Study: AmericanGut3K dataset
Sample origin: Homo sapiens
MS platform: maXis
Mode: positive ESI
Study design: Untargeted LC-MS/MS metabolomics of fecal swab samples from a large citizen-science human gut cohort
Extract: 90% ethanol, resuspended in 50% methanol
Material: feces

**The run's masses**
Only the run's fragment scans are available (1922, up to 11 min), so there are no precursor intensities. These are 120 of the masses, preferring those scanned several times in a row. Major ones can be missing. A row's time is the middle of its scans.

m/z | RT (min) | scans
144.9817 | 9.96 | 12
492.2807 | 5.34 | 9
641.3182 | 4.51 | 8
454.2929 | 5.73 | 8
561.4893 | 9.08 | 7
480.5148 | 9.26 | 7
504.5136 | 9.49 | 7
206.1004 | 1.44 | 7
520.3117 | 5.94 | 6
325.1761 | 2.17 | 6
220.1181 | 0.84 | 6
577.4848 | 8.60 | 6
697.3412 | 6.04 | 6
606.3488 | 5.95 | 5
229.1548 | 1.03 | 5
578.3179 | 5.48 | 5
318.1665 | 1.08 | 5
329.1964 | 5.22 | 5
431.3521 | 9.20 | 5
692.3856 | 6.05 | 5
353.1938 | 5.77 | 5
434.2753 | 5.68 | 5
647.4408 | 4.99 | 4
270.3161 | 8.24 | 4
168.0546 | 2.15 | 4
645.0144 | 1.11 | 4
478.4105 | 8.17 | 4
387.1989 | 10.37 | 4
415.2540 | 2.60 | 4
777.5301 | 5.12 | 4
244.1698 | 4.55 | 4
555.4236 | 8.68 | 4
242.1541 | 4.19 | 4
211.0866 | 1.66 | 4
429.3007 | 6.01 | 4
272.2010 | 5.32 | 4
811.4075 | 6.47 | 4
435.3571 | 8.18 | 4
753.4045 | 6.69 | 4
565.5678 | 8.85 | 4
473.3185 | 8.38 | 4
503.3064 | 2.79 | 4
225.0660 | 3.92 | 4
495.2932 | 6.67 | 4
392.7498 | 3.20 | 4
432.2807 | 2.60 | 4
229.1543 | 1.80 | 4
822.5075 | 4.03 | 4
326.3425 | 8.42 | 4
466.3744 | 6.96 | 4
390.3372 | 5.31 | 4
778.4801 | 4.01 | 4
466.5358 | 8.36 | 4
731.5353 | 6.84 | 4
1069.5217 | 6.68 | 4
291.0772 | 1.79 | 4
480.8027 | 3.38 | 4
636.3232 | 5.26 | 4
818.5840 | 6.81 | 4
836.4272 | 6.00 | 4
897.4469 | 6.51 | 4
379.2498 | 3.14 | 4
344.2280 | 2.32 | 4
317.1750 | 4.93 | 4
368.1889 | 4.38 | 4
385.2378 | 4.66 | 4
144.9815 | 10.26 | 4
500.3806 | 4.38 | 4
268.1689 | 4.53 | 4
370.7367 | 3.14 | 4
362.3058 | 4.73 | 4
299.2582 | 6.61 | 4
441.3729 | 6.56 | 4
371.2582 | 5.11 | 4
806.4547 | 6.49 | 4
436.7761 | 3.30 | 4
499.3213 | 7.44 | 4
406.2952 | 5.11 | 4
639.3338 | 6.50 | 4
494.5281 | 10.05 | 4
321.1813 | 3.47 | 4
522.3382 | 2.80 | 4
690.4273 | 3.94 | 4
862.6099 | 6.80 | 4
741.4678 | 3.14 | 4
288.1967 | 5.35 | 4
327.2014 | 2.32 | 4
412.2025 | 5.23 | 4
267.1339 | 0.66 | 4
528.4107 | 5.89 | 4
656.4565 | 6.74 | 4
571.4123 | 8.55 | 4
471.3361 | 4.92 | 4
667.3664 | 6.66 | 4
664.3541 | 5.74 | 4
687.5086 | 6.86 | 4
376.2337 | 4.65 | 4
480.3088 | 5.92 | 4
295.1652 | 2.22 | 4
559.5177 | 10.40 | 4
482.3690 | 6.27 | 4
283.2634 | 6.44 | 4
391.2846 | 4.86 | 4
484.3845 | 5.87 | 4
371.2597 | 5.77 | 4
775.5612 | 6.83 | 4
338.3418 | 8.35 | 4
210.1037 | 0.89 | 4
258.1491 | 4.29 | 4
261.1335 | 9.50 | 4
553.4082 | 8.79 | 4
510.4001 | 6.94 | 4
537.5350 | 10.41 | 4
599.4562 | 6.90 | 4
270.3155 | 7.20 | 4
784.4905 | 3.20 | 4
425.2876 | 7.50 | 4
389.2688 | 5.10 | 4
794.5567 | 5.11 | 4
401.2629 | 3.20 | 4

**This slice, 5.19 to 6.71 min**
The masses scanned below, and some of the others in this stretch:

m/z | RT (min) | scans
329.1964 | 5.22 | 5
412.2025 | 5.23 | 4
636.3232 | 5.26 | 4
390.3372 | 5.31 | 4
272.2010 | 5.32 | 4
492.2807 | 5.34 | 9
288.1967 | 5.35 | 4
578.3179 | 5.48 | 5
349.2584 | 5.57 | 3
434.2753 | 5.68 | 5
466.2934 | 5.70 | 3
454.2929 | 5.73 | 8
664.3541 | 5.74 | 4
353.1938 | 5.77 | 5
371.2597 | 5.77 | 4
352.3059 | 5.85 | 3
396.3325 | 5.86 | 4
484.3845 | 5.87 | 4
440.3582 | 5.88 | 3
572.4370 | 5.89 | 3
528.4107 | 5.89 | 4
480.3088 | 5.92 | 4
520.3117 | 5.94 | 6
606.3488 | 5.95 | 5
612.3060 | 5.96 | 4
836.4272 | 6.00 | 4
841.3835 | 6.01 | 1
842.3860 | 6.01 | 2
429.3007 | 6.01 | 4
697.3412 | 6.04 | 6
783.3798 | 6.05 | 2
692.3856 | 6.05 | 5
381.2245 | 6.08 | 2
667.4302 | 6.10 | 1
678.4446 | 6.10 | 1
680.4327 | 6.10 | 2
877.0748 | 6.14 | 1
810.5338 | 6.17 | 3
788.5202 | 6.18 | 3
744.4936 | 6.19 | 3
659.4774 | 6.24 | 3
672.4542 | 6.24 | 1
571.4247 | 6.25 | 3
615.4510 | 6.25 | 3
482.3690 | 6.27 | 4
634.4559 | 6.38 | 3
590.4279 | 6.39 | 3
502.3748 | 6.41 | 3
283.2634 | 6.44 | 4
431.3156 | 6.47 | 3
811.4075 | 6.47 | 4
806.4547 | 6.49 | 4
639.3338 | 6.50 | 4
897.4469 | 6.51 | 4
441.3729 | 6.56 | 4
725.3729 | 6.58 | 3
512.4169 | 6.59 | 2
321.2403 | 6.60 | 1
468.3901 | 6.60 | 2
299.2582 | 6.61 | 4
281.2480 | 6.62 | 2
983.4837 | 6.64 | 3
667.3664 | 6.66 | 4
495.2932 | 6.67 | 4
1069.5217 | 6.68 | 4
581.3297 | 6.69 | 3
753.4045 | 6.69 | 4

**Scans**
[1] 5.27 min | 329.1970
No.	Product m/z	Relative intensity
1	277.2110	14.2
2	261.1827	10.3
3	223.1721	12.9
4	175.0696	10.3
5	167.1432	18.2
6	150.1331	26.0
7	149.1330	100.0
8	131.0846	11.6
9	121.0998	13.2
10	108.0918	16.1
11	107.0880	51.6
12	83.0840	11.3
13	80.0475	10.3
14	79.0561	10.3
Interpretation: The ion is C17H29O6+. A better scan would help confirm this.

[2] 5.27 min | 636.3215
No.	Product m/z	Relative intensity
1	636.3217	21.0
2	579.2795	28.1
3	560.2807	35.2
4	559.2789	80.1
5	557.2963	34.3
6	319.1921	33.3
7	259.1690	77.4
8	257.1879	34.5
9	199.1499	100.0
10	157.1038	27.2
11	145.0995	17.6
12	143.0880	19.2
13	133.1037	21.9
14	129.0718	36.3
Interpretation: Not annotated.

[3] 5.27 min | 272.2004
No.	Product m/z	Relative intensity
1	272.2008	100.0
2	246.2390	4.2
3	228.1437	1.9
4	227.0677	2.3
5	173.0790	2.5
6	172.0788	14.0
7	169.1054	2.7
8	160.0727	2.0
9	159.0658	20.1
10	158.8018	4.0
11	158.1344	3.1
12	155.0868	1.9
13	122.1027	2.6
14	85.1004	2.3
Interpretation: The ion is C18H26NO+.

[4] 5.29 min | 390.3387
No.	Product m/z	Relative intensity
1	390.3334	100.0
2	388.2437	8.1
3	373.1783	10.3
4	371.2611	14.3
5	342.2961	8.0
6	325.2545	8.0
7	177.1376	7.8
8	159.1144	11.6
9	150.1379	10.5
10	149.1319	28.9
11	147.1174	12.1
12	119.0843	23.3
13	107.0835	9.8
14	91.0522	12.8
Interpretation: Low-mass fragments fit 149.1319 C11H17+, 147.1174 C11H15+.

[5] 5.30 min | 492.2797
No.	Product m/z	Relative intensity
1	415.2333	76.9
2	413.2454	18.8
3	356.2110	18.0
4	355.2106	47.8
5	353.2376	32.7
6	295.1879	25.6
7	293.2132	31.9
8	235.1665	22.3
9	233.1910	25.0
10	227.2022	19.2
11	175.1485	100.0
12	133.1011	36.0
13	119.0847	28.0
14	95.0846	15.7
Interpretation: The ion is C23H42NO10+. A better scan would help confirm this. Estimated probability 0.92.
Assigned peaks:
  415.2333: C21H35O8+ (loss of C2H7NO2)
  355.2106: C19H31O6+
  293.2132: C21H27N+•
  233.1910: C16H25O+
  175.1485: C13H19+
  119.0847: C9H11+
  95.0846: C7H11+

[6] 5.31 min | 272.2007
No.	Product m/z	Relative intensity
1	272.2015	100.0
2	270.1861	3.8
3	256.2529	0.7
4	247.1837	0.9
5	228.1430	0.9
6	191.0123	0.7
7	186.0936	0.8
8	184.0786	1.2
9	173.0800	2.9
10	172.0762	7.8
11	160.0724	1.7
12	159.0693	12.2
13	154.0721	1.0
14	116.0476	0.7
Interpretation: The ion is C18H26NO+. A better scan would help confirm this.

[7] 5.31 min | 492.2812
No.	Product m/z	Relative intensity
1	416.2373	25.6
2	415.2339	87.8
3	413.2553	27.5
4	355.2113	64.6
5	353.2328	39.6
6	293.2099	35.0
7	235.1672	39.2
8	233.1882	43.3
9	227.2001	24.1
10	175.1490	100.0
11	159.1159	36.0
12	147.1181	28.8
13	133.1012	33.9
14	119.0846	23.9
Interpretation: Ion C23H42NO10+, likely [M+NH4]+ of C23H38O10; structure open. A better scan would help confirm this. Estimated probability 0.87.
Assigned peaks:
  415.2339: C21H35O8+ (loss of C2H7NO2)
  413.2553: C22H37O7+ (loss of CH5NO3)
  355.2113: C19H31O6+
  353.2328: C20H33O5+
  293.2099: C18H29O3+
  233.1882: C16H25O+
  227.2001: C14H27O2+
  159.1159: C12H15+
  119.0846: C9H11+

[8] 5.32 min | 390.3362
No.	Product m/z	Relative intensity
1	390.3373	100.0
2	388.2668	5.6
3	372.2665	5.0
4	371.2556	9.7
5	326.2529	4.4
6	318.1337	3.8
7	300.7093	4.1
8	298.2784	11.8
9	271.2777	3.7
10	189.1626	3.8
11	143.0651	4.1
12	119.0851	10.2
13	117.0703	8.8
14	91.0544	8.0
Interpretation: Low-mass fragments fit 119.0851 C9H11+, 117.0703 C9H9+, 91.0544 C7H7+. Commonly read as 91.0544 (benzyl or tropylium), though other structures fit.

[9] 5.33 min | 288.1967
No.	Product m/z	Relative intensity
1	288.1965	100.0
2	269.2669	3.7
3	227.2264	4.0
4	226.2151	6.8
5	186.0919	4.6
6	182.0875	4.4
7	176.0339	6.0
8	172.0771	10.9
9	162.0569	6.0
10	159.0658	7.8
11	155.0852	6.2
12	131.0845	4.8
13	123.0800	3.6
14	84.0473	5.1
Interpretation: Ion formula probably C18H26NO2+.

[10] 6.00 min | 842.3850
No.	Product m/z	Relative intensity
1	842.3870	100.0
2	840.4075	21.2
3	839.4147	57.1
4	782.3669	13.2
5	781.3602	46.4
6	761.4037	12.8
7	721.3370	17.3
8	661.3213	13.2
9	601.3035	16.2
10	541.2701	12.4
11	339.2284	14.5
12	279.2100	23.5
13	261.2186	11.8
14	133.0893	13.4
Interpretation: Ion formula probably C41H54N8NaO10+. The selected precursor is its M+1 isotope peak. Estimated probability 0.62.

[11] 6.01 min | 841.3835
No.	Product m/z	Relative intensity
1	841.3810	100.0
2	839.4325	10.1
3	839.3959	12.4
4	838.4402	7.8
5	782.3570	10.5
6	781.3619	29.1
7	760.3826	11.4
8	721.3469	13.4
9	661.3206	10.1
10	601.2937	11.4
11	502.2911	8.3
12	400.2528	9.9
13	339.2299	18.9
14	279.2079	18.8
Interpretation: Ion formula probably C41H54N8NaO10+. A better scan would help confirm this. Estimated probability 0.78.
Assigned peaks:
  841.3810: C41H54N8NaO10+ (precursor)
  782.3570: C40H51N6NaO9+•
  781.3619: C39H50N8NaO8+ (loss of C2H4O2)
  661.3206: C35H42N8NaO4+

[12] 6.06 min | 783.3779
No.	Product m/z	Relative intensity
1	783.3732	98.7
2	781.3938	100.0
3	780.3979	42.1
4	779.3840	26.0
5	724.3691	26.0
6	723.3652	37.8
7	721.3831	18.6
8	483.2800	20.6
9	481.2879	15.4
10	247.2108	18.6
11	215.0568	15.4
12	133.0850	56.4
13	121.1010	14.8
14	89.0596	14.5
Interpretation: Low-mass fragments fit 121.1010 C9H13+, 89.0596 C4H9O2+.

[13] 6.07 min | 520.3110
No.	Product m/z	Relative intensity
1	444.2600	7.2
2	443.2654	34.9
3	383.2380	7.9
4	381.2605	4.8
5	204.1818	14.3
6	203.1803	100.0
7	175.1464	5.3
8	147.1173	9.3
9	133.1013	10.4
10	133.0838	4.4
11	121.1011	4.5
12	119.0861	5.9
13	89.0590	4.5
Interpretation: Ion formula probably C25H46NO10+. Estimated probability 0.70.
Assigned peaks:
  444.2600: C22H38NO8+ (loss of C3H8O2)
  443.2654: C23H39O8+ (loss of C2H7NO2)
  381.2605: C22H37O5+
  203.1803: C15H23+
  147.1173: C11H15+
  121.1011: C9H13+
  119.0861: C9H11+
  89.0590: C4H9O2+

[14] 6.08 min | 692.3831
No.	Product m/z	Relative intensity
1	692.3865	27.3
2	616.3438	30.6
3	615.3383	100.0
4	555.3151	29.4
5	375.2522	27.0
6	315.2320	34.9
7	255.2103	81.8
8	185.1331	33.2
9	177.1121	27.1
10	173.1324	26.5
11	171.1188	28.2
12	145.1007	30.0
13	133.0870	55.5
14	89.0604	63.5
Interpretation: Ion formula probably C33H58NO14+. A better scan would help confirm this. Estimated probability 0.82.
Assigned peaks:
  692.3865: C33H58NO14+ (precursor)
  615.3383: C31H51O12+ (loss of C2H7NO2)
  555.3151: C29H47O10+
  375.2522: C23H35O4+
  315.2320: C21H31O2+
  255.2103: C19H27+
  185.1331: C14H17+
  177.1121: C8H17O4+
  173.1324: C13H17+
  145.1007: C11H13+
  89.0604: C4H9O2+

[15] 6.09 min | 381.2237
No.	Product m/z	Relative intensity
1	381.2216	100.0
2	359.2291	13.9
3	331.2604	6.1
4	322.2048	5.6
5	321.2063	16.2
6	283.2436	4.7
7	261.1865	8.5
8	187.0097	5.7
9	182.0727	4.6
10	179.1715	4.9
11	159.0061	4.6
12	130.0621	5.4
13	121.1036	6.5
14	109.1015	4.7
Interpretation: Ion formula probably C19H34NaO6+. A better scan would help confirm this.

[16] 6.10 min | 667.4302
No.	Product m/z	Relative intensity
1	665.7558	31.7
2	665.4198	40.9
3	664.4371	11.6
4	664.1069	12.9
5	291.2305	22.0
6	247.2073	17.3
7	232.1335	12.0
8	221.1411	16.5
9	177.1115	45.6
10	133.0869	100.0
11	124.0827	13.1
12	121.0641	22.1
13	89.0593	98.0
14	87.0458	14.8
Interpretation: Low-mass fragments fit 89.0593 C4H9O2+. Commonly read as 89.0593 (polyethylene glycol unit), though other structures fit.

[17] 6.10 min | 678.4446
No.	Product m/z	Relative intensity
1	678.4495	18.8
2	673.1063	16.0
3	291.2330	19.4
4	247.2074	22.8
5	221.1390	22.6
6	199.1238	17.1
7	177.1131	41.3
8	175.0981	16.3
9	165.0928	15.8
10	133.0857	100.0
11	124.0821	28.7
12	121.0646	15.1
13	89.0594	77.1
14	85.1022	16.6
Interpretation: Ion formula probably C34H64NO12+. The call may need more than this one scan. Estimated probability 0.57.
Assigned peaks:
  291.2330: C19H31O2+
  221.1390: C10H21O5+
  175.0981: C11H13NO+•
  121.0646: C8H9O+
  89.0594: C4H9O2+

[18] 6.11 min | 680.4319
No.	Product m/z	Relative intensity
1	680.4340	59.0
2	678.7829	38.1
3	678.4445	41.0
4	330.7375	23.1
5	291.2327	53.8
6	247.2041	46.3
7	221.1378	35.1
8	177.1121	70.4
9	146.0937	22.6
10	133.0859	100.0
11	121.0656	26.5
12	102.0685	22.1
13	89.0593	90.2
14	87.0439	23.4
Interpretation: Low-mass fragments fit 121.0656 C8H9O+, 89.0593 C4H9O2+, 87.0439 C4H7O2+. Commonly read as 89.0593 (polyethylene glycol unit), though other structures fit.

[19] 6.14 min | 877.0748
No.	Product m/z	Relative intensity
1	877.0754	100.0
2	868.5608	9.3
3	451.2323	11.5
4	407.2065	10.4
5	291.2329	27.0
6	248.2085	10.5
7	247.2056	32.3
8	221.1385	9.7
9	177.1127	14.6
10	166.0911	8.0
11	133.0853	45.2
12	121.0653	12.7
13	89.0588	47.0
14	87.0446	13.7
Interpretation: Low-mass fragments fit 121.0653 C8H9O+, 89.0588 C4H9O2+, 87.0446 C4H7O2+. Commonly read as 89.0588 (polyethylene glycol unit), though other structures fit.

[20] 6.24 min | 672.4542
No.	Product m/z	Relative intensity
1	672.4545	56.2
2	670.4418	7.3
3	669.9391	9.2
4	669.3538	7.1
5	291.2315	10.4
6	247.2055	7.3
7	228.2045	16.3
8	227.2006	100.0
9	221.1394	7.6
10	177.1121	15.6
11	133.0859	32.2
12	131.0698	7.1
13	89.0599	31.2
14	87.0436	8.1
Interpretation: Ion formula probably C32H66NO13+. Another ion of the same compound would help confirm this. Estimated probability 0.80.
Assigned peaks:
  672.4545: C32H66NO13+ (precursor)
  291.2315: C19H31O2+
  247.2055: C17H27O+
  227.2006: C14H27O2+
  221.1394: C10H21O5+
  177.1121: C8H17O4+
  131.0698: C6H11O3+
  89.0599: C4H9O2+
  87.0436: C4H7O2+

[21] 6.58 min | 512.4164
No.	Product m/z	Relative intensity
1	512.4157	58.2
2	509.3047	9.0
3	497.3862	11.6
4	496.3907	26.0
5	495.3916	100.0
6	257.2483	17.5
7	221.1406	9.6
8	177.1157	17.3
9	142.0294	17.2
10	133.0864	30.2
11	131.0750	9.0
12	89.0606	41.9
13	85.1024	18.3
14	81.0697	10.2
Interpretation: Ion formula probably C26H58NO8+. A better scan would help confirm this.

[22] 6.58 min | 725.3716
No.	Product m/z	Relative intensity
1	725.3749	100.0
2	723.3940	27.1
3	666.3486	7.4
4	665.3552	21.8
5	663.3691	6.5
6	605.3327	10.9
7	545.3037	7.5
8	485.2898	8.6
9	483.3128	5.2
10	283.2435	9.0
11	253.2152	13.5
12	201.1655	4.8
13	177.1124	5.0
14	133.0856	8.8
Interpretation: Ion formula probably C35H58NaO14+. A better scan would help confirm this. Estimated probability 0.79.
Assigned peaks:
  725.3749: C35H58NaO14+ (precursor)
  665.3552: C35H53O12+
  663.3691: C34H56NaO11+ (loss of CH2O3)
  605.3327: C33H49O10+
  483.3128: C23H47O10+
  253.2152: C16H29O2+
  177.1124: C8H17O4+

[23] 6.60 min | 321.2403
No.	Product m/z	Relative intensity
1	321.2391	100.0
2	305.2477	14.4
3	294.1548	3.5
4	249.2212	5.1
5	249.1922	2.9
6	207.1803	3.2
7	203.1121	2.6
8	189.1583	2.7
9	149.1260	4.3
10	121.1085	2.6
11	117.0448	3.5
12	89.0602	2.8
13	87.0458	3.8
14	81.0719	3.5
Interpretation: Ion formula probably C18H34NaO3+. A better scan would help confirm this.

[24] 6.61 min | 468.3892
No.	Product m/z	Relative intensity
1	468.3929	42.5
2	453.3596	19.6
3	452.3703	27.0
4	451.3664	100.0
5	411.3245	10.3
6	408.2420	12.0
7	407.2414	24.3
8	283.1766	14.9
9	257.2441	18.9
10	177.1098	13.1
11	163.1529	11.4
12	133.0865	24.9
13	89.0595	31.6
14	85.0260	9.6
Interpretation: Ion formula probably C24H54NO7+. A better scan would help confirm this.

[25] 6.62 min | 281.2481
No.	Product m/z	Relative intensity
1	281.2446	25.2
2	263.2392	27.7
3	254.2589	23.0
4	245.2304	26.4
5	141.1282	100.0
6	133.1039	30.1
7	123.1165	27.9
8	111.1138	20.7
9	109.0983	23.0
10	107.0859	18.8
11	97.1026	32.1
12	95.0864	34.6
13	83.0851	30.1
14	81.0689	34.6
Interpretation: The ion is C18H33O2+. A better scan would help confirm this.

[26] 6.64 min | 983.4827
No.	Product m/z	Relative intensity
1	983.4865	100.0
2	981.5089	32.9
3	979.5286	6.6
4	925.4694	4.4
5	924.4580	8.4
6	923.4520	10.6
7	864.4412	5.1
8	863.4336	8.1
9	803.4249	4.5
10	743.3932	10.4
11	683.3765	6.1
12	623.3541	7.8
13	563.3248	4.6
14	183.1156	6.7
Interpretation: Ion formula probably C47H76NaO20+. Estimated probability 0.80.
Assigned peaks:
  983.4865: C47H76NaO20+ (precursor)
  925.4694: C45H74NaO18+ (loss of C2H2O2)
  864.4412: C43H69NaO16+•
  863.4336: C43H68NaO16+
  683.3765: C37H56NaO10+
  623.3541: C35H52NaO8+
  563.3248: C24H51O14+
  183.1156: C14H15+

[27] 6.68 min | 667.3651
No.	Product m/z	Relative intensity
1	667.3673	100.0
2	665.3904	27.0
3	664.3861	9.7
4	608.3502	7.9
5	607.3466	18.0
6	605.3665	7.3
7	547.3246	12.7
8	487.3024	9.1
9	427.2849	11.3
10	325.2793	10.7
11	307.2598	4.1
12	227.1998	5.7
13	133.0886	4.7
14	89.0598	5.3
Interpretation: Mass differences fit C6H12O6 to 487.3024. Low-mass fragments fit 89.0598 C4H9O2+. Commonly read as 89.0598 (polyethylene glycol unit), though other structures fit.

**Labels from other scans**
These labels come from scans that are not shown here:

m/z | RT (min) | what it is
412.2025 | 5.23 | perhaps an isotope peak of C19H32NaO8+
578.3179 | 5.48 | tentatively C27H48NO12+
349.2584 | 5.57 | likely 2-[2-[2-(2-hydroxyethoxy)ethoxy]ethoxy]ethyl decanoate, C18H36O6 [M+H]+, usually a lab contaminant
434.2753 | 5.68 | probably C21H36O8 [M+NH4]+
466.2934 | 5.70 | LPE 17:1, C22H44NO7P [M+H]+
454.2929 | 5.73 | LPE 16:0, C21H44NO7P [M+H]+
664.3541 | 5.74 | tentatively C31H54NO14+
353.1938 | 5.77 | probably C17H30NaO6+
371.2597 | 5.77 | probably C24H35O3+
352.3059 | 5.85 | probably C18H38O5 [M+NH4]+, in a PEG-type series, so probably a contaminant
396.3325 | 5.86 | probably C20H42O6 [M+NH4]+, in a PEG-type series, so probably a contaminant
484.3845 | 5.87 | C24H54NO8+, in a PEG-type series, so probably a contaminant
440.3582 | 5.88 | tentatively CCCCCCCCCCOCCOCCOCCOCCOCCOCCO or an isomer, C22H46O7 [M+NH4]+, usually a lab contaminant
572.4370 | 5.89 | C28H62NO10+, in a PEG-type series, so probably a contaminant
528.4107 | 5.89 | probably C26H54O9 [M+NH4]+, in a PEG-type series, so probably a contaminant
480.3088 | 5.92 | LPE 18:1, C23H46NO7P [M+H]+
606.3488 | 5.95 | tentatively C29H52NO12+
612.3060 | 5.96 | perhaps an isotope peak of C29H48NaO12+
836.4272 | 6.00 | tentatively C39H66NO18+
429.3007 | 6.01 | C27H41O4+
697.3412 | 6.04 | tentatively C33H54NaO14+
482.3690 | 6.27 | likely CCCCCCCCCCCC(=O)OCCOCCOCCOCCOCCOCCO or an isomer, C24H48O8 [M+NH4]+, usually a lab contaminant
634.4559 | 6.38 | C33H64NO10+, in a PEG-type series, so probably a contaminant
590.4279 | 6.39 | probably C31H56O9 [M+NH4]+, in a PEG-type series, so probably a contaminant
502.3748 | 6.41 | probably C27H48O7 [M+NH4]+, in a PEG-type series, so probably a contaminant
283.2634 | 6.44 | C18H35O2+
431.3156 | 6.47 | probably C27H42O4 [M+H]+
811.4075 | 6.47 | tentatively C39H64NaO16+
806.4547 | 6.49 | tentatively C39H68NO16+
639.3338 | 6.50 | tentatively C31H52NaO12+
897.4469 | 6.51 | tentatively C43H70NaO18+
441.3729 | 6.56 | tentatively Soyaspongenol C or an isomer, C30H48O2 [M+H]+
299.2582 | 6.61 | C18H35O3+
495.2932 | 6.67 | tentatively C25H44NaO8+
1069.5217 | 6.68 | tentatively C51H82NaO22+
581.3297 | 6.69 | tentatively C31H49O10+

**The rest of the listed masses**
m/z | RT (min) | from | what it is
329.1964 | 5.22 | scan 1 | probably C17H29O6+
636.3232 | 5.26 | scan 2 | unassigned
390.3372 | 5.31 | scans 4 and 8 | unassigned
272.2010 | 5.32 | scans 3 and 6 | probably C18H26NO+
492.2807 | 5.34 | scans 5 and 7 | probably C23H38O10 [M+NH4]+
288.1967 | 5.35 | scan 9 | tentatively C18H26NO2+
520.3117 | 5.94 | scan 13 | tentatively C25H46NO10+
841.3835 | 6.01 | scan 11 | tentatively C41H54N8NaO10+
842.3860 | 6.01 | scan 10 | perhaps an isotope peak of C41H54N8NaO10+
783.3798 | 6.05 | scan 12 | unassigned
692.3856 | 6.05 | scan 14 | tentatively C33H58NO14+
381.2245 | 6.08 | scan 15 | tentatively C19H34NaO6+
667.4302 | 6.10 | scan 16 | unassigned
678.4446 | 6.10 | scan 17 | tentatively C34H64NO12+
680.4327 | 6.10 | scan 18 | unassigned
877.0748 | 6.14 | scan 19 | unassigned
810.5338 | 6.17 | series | likely an ethoxylated polymer, in a series with steps of C2H4O
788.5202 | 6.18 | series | likely an ethoxylated polymer, in a series with steps of C2H4O
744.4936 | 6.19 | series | likely an ethoxylated polymer, in a series with steps of C2H4O
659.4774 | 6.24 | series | likely an ethoxylated polymer, in a series with steps of C2H4O
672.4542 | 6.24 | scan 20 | tentatively C32H66NO13+
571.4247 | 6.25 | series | likely an ethoxylated polymer, in a series with steps of C2H4O
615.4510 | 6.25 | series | likely an ethoxylated polymer, in a series with steps of C2H4O
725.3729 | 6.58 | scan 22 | tentatively C35H58NaO14+
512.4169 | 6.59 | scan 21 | tentatively C26H58NO8+, in a PEG-type series, so probably a contaminant
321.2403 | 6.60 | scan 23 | tentatively C18H34NaO3+
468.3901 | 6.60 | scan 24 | tentatively C24H54NO7+, in a PEG-type series, so probably a contaminant
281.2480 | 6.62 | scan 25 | probably C18H33O2+
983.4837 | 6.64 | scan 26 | tentatively C47H76NaO20+
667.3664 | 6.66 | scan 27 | unassigned
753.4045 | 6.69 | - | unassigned